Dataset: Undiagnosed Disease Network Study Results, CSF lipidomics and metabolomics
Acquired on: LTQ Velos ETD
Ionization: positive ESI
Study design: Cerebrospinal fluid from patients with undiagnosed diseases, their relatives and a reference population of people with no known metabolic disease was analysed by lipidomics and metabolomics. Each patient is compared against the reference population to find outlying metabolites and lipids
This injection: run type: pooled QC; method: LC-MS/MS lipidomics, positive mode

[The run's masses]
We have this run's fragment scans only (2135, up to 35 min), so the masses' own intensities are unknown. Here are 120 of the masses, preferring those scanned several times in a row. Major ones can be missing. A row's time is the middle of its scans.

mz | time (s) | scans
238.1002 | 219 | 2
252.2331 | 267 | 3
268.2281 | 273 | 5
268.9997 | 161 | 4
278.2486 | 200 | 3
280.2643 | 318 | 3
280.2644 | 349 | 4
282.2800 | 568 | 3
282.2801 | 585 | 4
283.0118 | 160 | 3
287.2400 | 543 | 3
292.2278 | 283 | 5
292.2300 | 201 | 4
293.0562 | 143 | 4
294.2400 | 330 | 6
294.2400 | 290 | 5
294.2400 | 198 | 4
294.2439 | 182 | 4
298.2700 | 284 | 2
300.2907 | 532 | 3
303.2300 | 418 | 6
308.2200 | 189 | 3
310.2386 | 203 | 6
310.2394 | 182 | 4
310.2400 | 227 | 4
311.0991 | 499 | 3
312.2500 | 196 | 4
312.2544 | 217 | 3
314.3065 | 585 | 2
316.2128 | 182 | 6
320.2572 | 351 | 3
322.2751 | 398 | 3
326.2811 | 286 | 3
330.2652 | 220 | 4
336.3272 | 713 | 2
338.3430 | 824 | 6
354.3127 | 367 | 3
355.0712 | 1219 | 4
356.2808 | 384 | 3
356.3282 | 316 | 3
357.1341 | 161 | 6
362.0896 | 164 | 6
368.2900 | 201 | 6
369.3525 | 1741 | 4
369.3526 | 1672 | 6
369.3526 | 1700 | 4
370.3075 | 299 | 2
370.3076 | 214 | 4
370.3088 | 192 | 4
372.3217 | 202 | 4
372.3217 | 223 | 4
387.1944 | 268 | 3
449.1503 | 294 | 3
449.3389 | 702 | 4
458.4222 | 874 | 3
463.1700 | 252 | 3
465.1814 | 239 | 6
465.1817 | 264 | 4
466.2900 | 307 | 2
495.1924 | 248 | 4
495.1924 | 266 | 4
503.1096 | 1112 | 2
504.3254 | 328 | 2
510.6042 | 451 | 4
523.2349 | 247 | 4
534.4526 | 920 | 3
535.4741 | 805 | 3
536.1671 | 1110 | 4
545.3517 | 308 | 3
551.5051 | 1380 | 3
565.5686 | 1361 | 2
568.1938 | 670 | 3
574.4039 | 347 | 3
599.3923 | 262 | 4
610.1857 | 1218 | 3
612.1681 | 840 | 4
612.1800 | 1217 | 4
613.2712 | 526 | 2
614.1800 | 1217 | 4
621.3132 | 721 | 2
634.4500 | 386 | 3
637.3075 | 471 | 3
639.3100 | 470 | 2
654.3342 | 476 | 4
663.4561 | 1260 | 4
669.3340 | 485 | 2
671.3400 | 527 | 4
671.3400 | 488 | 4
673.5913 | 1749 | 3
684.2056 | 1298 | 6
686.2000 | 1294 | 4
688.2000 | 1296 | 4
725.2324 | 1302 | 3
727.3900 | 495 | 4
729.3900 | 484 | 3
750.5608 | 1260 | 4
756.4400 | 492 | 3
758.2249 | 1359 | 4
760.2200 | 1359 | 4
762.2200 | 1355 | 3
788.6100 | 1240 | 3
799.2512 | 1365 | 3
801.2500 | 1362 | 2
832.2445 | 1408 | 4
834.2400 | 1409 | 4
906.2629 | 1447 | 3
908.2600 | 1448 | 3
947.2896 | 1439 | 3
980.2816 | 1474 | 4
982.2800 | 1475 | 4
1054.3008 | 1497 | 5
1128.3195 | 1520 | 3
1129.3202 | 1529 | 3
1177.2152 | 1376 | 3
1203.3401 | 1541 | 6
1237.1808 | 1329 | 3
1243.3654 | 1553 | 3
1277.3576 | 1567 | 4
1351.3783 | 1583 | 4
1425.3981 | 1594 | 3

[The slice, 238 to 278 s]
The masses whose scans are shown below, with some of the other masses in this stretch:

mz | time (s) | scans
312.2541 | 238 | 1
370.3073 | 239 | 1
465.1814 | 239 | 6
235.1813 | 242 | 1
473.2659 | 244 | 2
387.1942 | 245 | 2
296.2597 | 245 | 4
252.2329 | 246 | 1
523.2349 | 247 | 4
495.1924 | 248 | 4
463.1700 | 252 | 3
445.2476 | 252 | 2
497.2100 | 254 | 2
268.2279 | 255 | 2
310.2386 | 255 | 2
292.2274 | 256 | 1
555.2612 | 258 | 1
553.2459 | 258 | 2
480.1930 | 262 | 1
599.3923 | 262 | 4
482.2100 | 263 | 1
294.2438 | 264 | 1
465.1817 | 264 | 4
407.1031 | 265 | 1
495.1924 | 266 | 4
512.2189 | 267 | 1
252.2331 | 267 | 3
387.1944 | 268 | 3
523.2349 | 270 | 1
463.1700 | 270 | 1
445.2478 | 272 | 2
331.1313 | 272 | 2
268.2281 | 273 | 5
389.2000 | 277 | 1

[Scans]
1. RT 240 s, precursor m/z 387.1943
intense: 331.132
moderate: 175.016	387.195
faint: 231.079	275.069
Neutral losses: C4H8 to 331.132. Tentative formulas, best first: C19H32O6P+, score 0.24; C18H31N2O5S+, score 0.13. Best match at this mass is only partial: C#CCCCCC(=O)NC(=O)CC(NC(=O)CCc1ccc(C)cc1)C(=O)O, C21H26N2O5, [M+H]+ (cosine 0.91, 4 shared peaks).

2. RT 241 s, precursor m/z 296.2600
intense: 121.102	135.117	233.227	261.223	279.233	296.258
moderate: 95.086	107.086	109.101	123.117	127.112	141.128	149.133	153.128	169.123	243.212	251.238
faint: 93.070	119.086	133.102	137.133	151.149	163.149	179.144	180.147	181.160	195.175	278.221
The ion is C18H34NO2+.
Assigned peaks:
m/z 296.258 C18H34NO2+ (precursor)
m/z 279.233 C18H31O2+ (NH3 lost)
m/z 261.223 C18H29O+ (H2O + NH3 lost)
m/z 251.238 C17H31O+ (CH3NO lost)
m/z 243.212 C18H27+ (2 H2O + NH3 lost)
m/z 233.227 C17H29+ (CH5NO2 lost)
m/z 195.175 C13H23O+
m/z 181.160 C12H21O+
m/z 179.144 C12H19O+
m/z 169.123 C10H17O2+
m/z 163.149 C12H19+
m/z 153.128 C10H17O+
m/z 151.149 C11H19+
m/z 149.133 C11H17+
m/z 141.128 C9H17O+
m/z 137.133 C10H17+
m/z 135.117 C10H15+
m/z 133.102 C10H13+
m/z 127.112 C8H15O+
m/z 123.117 C9H15+
m/z 121.102 C9H13+
m/z 119.086 C9H11+
m/z 109.101 C8H13+
m/z 107.086 C8H11+
m/z 95.086 C7H11+
m/z 93.070 C7H9+

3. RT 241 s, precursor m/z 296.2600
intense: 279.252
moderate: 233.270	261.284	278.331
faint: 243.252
The ion is C18H34NO2+. A better scan would help confirm this. Much of the strong signal is not assigned to this ion.

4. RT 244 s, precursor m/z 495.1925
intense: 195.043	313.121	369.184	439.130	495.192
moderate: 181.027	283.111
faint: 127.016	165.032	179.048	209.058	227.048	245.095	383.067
Neutral losses: C4H8 to 439.130. Tentative formulas, best first: C21H37O9P2+, score 0.22. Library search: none.

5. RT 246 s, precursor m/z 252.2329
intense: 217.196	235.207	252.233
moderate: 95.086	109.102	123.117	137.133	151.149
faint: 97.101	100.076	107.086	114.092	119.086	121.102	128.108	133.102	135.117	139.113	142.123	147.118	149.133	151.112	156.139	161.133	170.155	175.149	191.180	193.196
C16H30NO+; most likely C16H29NO as [M+H]+. No structure assigned. Class: Fatty Acyls.
Assigned peaks:
m/z 252.233 C16H30NO+ (precursor)
m/z 235.207 C16H27O+ (NH3 lost)
m/z 217.196 C16H25+ (H2O + NH3 lost)
m/z 193.196 C14H25+ (C2H5NO lost)
m/z 191.180 C14H23+ (C2H7NO lost)
m/z 175.149 C13H19+
m/z 170.155 C10H20NO+ (C6H10 lost)
m/z 156.139 C9H18NO+ (C7H12 lost)
m/z 151.149 C11H19+
m/z 151.112 C10H15O+
m/z 149.133 C11H17+
m/z 142.123 C8H16NO+
m/z 139.113 C9H15O+
m/z 137.133 C10H17+
m/z 135.117 C10H15+
m/z 133.102 C10H13+
m/z 128.108 C7H14NO+
m/z 123.117 C9H15+
m/z 121.102 C9H13+
m/z 119.086 C9H11+
m/z 114.092 C6H12NO+
m/z 109.102 C8H13+
m/z 107.086 C8H11+
m/z 100.076 C5H10NO+
m/z 97.101 C7H13+
m/z 95.086 C7H11+

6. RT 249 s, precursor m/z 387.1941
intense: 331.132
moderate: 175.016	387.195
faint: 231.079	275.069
Neutral losses: C4H8 to 331.132. Tentative formulas, best first: C19H32O6P+, score 0.30. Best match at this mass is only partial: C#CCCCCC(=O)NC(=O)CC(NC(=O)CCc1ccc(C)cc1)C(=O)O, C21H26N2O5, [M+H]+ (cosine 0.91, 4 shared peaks).

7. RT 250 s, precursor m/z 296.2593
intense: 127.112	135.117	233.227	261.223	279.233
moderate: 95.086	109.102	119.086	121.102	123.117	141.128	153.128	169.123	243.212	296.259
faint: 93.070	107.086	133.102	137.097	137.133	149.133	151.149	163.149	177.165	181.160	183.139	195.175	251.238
The ion is C18H34NO2+.
Assigned peaks:
m/z 296.259 C18H34NO2+ (precursor)
m/z 279.233 C18H31O2+ (NH3 lost)
m/z 261.223 C18H29O+ (H2O + NH3 lost)
m/z 251.238 C17H31O+ (CH3NO lost)
m/z 243.212 C18H27+ (2 H2O + NH3 lost)
m/z 233.227 C17H29+ (CH5NO2 lost)
m/z 195.175 C13H23O+
m/z 183.139 C11H19O2+
m/z 181.160 C12H21O+
m/z 169.123 C10H17O2+
m/z 163.149 C12H19+
m/z 153.128 C10H17O+
m/z 151.149 C11H19+
m/z 149.133 C11H17+
m/z 141.128 C9H17O+
m/z 137.133 C10H17+
m/z 137.097 C9H13O+
m/z 135.117 C10H15+
m/z 133.102 C10H13+
m/z 127.112 C8H15O+
m/z 123.117 C9H15+
m/z 121.102 C9H13+
m/z 119.086 C9H11+
m/z 109.102 C8H13+
m/z 107.086 C8H11+
m/z 95.086 C7H11+
m/z 93.070 C7H9+

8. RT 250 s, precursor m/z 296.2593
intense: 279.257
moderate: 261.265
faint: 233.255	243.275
The ion is C18H34NO2+. A better scan would help confirm this.

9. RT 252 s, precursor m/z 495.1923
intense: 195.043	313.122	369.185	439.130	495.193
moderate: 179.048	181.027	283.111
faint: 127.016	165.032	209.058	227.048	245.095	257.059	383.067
Neutral losses: C4H8 to 439.130. Tentative formulas, best first: C21H37O9P2+, score 0.25. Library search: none.

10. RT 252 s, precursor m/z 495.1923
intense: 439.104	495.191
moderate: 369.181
Tentative composition C25H28ClN6O3+. Much of the strong signal is not assigned to this ion.

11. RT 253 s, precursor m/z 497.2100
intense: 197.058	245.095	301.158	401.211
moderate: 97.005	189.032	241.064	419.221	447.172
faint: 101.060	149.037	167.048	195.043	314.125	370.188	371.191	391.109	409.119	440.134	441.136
Tentative composition C21H39O9P2+.
Assigned peaks:
m/z 447.172 C20H33O7P2+
m/z 401.211 C20H34O6P+ (CH5O3P lost)
m/z 301.158 C15H26O4P+
m/z 197.058 C6H14O5P+
m/z 189.032 C7H10O4P+
m/z 167.048 C5H12O4P+
m/z 149.037 C5H10O3P+
m/z 97.005 CH6O3P+

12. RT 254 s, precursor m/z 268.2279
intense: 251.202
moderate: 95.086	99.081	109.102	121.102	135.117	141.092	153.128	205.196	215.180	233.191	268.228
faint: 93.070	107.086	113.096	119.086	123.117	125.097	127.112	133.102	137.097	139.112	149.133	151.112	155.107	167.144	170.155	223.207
The ion is C16H30NO2+.
Assigned peaks:
m/z 268.228 C16H30NO2+ (precursor)
m/z 251.202 C16H27O2+ (NH3 lost)
m/z 233.191 C16H25O+ (H2O + NH3 lost)
m/z 223.207 C15H27O+ (CH3NO lost)
m/z 215.180 C16H23+ (2 H2O + NH3 lost)
m/z 205.196 C15H25+ (CH5NO2 lost)
m/z 167.144 C11H19O+
m/z 153.128 C10H17O+
m/z 149.133 C11H17+
m/z 141.092 C8H13O2+
m/z 137.097 C9H13O+
m/z 135.117 C10H15+
m/z 133.102 C10H13+
m/z 125.097 C8H13O+
m/z 123.117 C9H15+
m/z 121.102 C9H13+
m/z 119.086 C9H11+
m/z 113.096 C7H13O+
m/z 109.102 C8H13+
m/z 99.081 C6H11O+
m/z 95.086 C7H11+

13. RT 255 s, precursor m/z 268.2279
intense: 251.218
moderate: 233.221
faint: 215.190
The ion is C16H30NO2+. A better scan would help confirm this. Much of the strong signal is not assigned to this ion.

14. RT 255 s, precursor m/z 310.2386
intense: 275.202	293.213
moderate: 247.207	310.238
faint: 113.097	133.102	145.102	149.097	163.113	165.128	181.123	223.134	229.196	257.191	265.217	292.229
The ion is C18H32NO3+.
Assigned peaks:
m/z 310.238 C18H32NO3+ (precursor)
m/z 293.213 C18H29O3+ (NH3 lost)
m/z 292.229 C18H30NO2+ (H2O lost)
m/z 275.202 C18H27O2+ (H2O + NH3 lost)
m/z 265.217 C17H29O2+ (CH3NO lost)
m/z 257.191 C18H25O+ (2 H2O + NH3 lost)
m/z 247.207 C17H27O+ (CH5NO2 lost)
m/z 229.196 C17H25+
m/z 223.134 C13H19O3+ (C5H13N lost)
m/z 165.128 C11H17O+
m/z 163.113 C11H15O+
m/z 113.097 C7H13O+

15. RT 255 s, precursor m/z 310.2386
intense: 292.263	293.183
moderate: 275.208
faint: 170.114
The ion is C18H32NO3+. A better scan would help confirm this. Much of the strong signal is not assigned to this ion.

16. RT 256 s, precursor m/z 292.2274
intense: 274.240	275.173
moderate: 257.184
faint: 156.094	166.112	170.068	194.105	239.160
The ion is C18H30NO2+. This ion alone may not settle the call. Much of the strong signal is not assigned to this ion.

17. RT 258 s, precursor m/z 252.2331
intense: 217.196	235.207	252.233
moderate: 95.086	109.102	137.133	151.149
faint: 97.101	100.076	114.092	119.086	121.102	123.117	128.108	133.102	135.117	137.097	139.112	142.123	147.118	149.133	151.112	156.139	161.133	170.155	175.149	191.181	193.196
The ion is C16H30NO+. Class: Fatty Acyls.
Assigned peaks:
m/z 252.233 C16H30NO+ (precursor)
m/z 235.207 C16H27O+ (NH3 lost)
m/z 217.196 C16H25+ (H2O + NH3 lost)
m/z 193.196 C14H25+ (C2H5NO lost)
m/z 191.181 C14H23+ (C2H7NO lost)
m/z 175.149 C13H19+
m/z 170.155 C10H20NO+ (C6H10 lost)
m/z 156.139 C9H18NO+ (C7H12 lost)
m/z 151.149 C11H19+
m/z 151.112 C10H15O+
m/z 149.133 C11H17+
m/z 142.123 C8H16NO+
m/z 139.112 C9H15O+
m/z 137.133 C10H17+
m/z 137.097 C9H13O+
m/z 135.117 C10H15+
m/z 133.102 C10H13+
m/z 128.108 C7H14NO+
m/z 123.117 C9H15+
m/z 121.102 C9H13+
m/z 119.086 C9H11+
m/z 114.092 C6H12NO+
m/z 109.102 C8H13+
m/z 100.076 C5H10NO+
m/z 97.101 C7H13+
m/z 95.086 C7H11+

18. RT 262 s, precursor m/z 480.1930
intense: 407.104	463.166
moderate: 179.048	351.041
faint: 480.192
Neutral losses: NH3 to 463.166. Tentative formulas, best first: C29H26N3O4+, score 0.58; C24H31N3NaO4S+, score 0.33. Assuming C29H26N3O4+: assigned product ions: 463.166 C29H23N2O4+, 407.104 C25H15N2O4+. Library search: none.

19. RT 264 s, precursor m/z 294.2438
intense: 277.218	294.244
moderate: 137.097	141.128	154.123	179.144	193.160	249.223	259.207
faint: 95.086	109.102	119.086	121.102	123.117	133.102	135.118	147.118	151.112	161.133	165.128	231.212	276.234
A weak lead: FA 18:3;O amide, C18H31NO2, [M+H]+.
Assigned peaks:
m/z 294.244 C18H32NO2+ (precursor)
m/z 277.218 C18H29O2+ (NH3 lost)
m/z 276.234 C18H30NO+ (H2O lost)
m/z 259.207 C18H27O+ (H2O + NH3 lost)
m/z 249.223 C17H29O+ (CH3NO lost)
m/z 231.212 C17H27+ (CH5NO2 lost)
m/z 193.160 C13H21O+
m/z 179.144 C12H19O+
m/z 165.128 C11H17O+
m/z 154.123 C9H16NO+
m/z 141.128 C9H17O+
m/z 137.097 C9H13O+
m/z 133.102 C10H13+
m/z 123.117 C9H15+
m/z 119.086 C9H11+
m/z 95.086 C7H11+

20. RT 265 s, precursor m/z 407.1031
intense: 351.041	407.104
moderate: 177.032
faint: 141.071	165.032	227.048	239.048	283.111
Tentative composition C16H25O8P2+.
Assigned peaks:
m/z 407.104 C16H25O8P2+ (precursor)
m/z 351.041 C12H17O8P2+ (C4H8 lost)
m/z 239.048 C11H12O4P+
m/z 177.032 C6H10O4P+
m/z 165.032 C5H10O4P+
m/z 141.071 C11H9+
Structure candidates for C16H24O8P2 [M+H]+, most likely first:
COP1(=O)OCC2(CO1)COP(=O)(Oc1ccc(C(C)(C)C)cc1)OC2 (in silico) 0.14
none of these 0.86

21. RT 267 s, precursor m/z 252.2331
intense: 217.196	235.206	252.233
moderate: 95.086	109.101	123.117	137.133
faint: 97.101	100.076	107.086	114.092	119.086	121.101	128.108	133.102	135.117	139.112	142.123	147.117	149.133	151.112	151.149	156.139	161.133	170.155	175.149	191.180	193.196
The ion is C16H30NO+. Class: Fatty Acyls.
Assigned peaks:
m/z 252.233 C16H30NO+ (precursor)
m/z 235.206 C16H27O+ (NH3 lost)
m/z 217.196 C16H25+ (H2O + NH3 lost)
m/z 193.196 C14H25+ (C2H5NO lost)
m/z 191.180 C14H23+ (C2H7NO lost)
m/z 175.149 C13H19+
m/z 170.155 C10H20NO+ (C6H10 lost)
m/z 156.139 C9H18NO+ (C7H12 lost)
m/z 151.149 C11H19+
m/z 151.112 C10H15O+
m/z 149.133 C11H17+
m/z 142.123 C8H16NO+
m/z 139.112 C9H15O+
m/z 137.133 C10H17+
m/z 135.117 C10H15+
m/z 133.102 C10H13+
m/z 128.108 C7H14NO+
m/z 123.117 C9H15+
m/z 121.101 C9H13+
m/z 119.086 C9H11+
m/z 114.092 C6H12NO+
m/z 109.101 C8H13+
m/z 107.086 C8H11+
m/z 100.076 C5H10NO+
m/z 97.101 C7H13+
m/z 95.086 C7H11+

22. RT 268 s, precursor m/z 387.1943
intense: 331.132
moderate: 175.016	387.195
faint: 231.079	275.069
Neutral losses: C4H8 to 331.132. Tentative formulas, best first: C19H32O6P+, score 0.23; C18H31N2O5S+, score 0.12. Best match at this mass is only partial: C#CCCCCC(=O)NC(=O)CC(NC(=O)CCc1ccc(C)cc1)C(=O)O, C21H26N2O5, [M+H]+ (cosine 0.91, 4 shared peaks).

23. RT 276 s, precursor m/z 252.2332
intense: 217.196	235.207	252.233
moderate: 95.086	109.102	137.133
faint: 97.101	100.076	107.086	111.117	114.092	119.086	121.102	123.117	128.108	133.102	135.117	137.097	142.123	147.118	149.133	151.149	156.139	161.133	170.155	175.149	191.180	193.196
The ion is C16H30NO+. Class: Fatty Acyls.
Assigned peaks:
m/z 252.233 C16H30NO+ (precursor)
m/z 235.207 C16H27O+ (NH3 lost)
m/z 217.196 C16H25+ (H2O + NH3 lost)
m/z 193.196 C14H25+ (C2H5NO lost)
m/z 191.180 C14H23+ (C2H7NO lost)
m/z 175.149 C13H19+
m/z 170.155 C10H20NO+ (C6H10 lost)
m/z 156.139 C9H18NO+ (C7H12 lost)
m/z 151.149 C11H19+
m/z 149.133 C11H17+
m/z 142.123 C8H16NO+
m/z 137.133 C10H17+
m/z 137.097 C9H13O+
m/z 135.117 C10H15+
m/z 133.102 C10H13+
m/z 128.108 C7H14NO+
m/z 123.117 C9H15+
m/z 121.102 C9H13+
m/z 119.086 C9H11+
m/z 114.092 C6H12NO+
m/z 111.117 C8H15+
m/z 109.102 C8H13+
m/z 107.086 C8H11+
m/z 100.076 C5H10NO+
m/z 97.101 C7H13+
m/z 95.086 C7H11+

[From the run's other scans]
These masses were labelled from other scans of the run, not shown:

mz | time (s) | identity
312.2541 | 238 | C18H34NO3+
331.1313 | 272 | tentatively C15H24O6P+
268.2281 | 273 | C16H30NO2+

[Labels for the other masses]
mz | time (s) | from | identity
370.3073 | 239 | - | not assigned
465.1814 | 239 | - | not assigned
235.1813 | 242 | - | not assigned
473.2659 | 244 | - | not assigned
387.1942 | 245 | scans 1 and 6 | not assigned
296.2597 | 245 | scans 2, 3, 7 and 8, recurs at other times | C18H34NO2+ (perhaps background, or a peak's tail)
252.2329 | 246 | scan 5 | probably C16H29NO [M+H]+
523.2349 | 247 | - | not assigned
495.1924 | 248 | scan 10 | tentatively C25H28ClN6O3+ (the spectrum may be mixed)
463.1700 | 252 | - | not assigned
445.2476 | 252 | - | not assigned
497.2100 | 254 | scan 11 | tentatively C21H39O9P2+
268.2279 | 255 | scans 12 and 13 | C16H30NO2+
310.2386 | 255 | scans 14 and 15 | C18H32NO3+
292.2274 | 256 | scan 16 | probably C18H30NO2+ (the spectrum may be mixed)
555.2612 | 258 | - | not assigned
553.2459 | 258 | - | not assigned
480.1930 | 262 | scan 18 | not assigned
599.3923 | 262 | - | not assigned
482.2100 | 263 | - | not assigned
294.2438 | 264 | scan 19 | tentatively FA 18:3;O amide, C18H31NO2 [M+H]+
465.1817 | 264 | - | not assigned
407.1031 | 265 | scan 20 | tentatively C16H25O8P2+
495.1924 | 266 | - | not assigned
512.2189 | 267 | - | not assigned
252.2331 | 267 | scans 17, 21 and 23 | C16H30NO+
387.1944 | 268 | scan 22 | not assigned
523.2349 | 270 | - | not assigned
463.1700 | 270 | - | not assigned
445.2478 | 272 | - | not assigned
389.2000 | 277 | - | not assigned